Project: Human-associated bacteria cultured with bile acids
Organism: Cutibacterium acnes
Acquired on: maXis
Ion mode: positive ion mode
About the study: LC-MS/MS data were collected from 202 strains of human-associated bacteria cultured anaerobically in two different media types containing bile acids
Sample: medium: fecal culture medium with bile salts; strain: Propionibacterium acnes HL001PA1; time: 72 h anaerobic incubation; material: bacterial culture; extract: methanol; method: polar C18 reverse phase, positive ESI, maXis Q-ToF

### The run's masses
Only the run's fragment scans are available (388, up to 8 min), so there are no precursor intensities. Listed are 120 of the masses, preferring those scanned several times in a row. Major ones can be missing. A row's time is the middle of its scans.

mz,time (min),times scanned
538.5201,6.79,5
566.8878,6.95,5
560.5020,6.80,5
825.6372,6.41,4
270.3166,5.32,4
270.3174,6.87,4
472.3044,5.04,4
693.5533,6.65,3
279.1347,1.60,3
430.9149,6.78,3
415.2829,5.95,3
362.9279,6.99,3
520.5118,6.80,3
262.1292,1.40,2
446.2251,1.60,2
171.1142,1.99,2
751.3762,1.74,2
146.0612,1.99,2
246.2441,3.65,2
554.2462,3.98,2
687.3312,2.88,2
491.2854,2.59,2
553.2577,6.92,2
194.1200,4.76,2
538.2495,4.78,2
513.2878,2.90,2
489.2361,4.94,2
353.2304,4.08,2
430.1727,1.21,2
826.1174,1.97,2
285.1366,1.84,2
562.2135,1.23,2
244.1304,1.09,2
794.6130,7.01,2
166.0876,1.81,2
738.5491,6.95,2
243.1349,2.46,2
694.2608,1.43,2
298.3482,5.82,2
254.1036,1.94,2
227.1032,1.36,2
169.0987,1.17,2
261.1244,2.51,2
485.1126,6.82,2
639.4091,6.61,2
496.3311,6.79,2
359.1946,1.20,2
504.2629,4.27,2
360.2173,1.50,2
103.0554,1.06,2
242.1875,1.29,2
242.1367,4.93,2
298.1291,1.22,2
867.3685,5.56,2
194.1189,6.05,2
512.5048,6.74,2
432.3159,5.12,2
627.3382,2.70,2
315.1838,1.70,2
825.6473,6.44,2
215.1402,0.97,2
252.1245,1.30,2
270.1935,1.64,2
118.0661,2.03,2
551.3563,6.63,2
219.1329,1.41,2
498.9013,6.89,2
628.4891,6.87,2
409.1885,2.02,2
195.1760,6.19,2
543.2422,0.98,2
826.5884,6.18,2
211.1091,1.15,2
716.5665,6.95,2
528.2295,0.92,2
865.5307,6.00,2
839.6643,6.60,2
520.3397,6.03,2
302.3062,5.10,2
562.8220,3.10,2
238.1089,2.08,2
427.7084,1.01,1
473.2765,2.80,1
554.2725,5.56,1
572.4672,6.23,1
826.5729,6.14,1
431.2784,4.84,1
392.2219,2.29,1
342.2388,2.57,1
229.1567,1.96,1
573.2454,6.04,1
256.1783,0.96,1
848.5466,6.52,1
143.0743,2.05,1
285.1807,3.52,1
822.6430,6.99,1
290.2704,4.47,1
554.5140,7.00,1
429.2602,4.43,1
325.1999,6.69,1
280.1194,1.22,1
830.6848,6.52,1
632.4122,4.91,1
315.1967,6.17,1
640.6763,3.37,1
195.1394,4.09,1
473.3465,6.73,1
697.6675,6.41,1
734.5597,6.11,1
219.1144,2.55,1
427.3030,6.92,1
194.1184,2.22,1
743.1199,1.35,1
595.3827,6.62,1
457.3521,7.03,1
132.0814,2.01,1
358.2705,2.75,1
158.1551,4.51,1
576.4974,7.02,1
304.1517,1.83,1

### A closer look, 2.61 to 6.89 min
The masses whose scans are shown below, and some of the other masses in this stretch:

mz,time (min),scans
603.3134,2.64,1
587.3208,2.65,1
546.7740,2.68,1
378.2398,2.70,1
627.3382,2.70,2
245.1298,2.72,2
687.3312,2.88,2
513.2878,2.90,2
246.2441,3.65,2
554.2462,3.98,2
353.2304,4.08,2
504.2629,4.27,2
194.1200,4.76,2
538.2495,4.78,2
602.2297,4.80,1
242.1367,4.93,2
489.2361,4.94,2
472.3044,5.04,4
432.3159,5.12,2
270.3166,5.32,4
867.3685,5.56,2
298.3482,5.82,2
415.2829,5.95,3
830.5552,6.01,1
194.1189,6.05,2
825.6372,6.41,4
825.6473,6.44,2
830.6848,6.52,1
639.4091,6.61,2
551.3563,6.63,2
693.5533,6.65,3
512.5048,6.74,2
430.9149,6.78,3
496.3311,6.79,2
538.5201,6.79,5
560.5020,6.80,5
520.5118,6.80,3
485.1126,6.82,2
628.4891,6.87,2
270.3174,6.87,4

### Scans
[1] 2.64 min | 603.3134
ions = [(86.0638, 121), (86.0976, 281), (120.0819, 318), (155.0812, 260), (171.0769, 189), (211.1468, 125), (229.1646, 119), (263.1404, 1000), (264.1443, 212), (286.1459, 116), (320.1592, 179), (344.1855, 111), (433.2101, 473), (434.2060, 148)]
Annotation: Ion C29H43N6O8+, likely [M+H]+ of C29H42N6O8; structure open. (p = 0.92). Class: Carboxylic acids and derivatives. A better scan would help confirm this.
Fragment ions: 155.0812: C7H11N2O2+; 171.0769: C7H11N2O3+; 211.1468: C16H19+; 229.1646: C10H21N4O2+; 263.1404: C14H19N2O3+; 286.1459: C20H18N2+•; 344.1855: C20H26NO4+; 434.2060: C22H30N2O7+•

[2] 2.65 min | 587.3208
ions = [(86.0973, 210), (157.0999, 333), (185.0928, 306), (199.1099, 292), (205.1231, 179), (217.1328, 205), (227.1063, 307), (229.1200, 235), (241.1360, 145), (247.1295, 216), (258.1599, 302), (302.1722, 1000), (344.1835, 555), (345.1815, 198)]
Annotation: By mass alone: 86.0973 C5H12N+. Formula: undetermined. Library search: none.

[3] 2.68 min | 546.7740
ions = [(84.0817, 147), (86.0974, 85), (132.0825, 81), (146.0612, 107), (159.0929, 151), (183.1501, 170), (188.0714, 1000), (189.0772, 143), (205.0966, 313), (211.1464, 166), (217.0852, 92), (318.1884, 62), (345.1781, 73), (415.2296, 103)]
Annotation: By mass alone: 86.0974 C5H12N+, 84.0817 C5H10N+. Formula: undetermined. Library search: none.

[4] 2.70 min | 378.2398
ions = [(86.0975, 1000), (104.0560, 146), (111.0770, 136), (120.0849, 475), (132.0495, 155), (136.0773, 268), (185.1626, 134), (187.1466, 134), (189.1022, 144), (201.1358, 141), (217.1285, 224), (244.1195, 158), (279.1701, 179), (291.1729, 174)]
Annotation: The ion is C20H32N3O4+. A better scan would help confirm this.

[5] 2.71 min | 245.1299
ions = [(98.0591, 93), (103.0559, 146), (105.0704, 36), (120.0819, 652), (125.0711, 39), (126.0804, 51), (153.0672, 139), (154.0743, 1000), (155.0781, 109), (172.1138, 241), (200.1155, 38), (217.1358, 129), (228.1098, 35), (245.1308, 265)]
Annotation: The ion is C14H17N2O2+. A better scan would help confirm this.

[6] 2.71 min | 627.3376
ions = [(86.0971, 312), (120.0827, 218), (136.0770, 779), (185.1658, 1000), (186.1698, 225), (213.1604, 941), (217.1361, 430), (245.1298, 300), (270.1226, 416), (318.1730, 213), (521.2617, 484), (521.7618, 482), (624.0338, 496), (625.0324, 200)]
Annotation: By mass alone: 86.0971 C5H12N+. Formula: undetermined. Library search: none.

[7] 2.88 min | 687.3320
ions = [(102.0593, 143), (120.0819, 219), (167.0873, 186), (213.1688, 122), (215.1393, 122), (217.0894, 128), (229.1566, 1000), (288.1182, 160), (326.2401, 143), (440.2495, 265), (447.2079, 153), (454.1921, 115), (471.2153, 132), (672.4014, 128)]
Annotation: Formula C35H40F2N10O3 ([M+H]+), rings plus double bonds: 20. No structure assigned.
Fragment ions: 120.0819: C5H11FNO+; 215.1393: C10H19N2O3+; 229.1566: C9H18FN6+

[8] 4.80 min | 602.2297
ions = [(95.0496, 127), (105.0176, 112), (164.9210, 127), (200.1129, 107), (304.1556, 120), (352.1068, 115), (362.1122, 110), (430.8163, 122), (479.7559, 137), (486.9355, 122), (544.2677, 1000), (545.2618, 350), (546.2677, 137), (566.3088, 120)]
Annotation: By mass alone: 105.0176 C3H5O4+, 95.0496 C6H7O+. Formula: undetermined. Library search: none.

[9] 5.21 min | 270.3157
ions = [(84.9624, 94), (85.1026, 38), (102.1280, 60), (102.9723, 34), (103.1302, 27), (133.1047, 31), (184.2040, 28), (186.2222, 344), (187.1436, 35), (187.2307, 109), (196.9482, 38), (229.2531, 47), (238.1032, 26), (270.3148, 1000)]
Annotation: The ion is C18H40N+. (p = 0.98). Class: Organonitrogen compounds.
Fragment ions: 102.1280: C6H16N+; 186.2222: C12H28N+; 270.3148: precursor

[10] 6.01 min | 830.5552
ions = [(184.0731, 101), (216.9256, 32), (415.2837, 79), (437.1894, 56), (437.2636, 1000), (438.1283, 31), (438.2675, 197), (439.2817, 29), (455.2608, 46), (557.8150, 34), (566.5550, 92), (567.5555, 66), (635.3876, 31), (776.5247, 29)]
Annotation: Tentative composition C44H81NO11P+. (p = 0.74).
Fragment ions: 184.0731: C5H15NO4P+; 437.2636: C21H42O7P+

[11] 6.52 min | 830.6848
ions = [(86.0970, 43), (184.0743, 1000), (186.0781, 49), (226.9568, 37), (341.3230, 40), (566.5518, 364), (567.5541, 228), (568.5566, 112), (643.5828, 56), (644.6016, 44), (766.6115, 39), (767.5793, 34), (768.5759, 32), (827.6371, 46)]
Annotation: Tentative composition C47H94N2O7P+.

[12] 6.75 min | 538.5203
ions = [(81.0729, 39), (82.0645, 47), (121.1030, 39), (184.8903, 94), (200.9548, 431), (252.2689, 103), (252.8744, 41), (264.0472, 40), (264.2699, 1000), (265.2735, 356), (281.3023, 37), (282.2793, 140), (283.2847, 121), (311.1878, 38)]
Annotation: Lipid: Cer 18:1;O2/16:0 (C34H67NO3, [M+H]+). Double-bond positions are not determined.
Fragment ions: 82.0645: C5H8N+; 252.2689: C17H34N+; 264.2699: C18H34N+; 282.2793: C18H36NO+

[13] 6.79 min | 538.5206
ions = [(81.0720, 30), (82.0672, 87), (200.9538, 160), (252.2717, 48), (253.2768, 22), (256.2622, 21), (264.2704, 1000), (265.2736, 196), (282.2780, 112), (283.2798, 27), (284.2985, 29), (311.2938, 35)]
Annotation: Cer 18:1;O2/16:0, C34H67NO3, [M+H]+; ceramide by its class-specific fragments.
Fragment ions: 282.2780: C18H36NO+

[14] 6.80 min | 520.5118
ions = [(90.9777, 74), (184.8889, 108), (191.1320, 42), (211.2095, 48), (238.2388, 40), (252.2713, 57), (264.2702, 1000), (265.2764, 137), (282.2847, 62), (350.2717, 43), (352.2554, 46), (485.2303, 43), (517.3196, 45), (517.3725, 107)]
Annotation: The fragments point to ceramide: Cer 18:1;O2/16:0, C34H67NO3, [M+H-H2O]+.

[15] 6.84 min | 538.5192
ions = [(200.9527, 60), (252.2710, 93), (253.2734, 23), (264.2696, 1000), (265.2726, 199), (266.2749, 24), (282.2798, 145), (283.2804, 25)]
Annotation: Cer 18:1;O2/16:0, C34H67NO3, [M+H]+; ceramide by its class-specific fragments.
Fragment ions: 264.2696: C18H34N+; 282.2798: C18H36NO+

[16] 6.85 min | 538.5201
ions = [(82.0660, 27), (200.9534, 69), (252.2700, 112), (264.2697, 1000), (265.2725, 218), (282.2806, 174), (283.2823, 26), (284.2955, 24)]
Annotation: Cer 18:1;O2/16:0, C34H67NO3, [M+H]+; ceramide by its class-specific fragments.
Fragment ions: 252.2700: C17H34N+; 264.2697: C18H34N+; 282.2806: C18H36NO+

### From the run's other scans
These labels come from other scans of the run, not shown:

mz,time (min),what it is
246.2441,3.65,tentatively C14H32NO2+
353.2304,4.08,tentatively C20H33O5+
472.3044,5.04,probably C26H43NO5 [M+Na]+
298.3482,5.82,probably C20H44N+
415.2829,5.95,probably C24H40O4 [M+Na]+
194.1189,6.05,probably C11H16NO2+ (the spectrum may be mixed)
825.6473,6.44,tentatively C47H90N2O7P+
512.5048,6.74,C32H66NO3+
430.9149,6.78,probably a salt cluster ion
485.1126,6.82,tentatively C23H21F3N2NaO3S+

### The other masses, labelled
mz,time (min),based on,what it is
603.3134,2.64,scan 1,probably C29H42N6O8 [M+H]+
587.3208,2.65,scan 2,unknown
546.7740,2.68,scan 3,unknown
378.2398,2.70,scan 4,probably C20H32N3O4+
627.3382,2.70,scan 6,unknown
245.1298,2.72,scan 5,probably C14H17N2O2+
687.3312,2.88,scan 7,probably C35H40F2N10O3 [M+H]+
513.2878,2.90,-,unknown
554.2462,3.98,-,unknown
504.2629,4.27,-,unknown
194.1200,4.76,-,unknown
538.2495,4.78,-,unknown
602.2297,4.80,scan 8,unknown
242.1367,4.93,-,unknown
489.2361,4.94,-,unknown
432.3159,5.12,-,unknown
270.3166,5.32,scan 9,C18H40N+
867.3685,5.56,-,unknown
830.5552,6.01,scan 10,tentatively C44H81NO11P+
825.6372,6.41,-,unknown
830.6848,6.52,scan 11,perhaps an isotope peak of C47H94N2O7P+
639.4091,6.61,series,"probably a PEG-type polymer or detergent, in a series with steps of C2H4O"
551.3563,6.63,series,"probably a PEG-type polymer or detergent, in a series with steps of C2H4O"
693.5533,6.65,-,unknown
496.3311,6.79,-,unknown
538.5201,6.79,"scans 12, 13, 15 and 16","Cer 18:1;O2/16:0, C34H67NO3 [M+H]+"
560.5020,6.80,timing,probably [M+Na]+ of the molecule that gives 538.5201 (Cer 18:1;O2/16:0)
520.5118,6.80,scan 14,"Cer 18:1;O2/16:0, C34H67NO3 [M+H-H2O]+"
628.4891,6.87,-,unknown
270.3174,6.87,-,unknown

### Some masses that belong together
- At 6.79 min, 2 masses probably come from one molecule, Cer 18:1;O2/16:0 (C34H67NO3): 538.5201 [M+H]+ and 560.5020 [M+Na]+.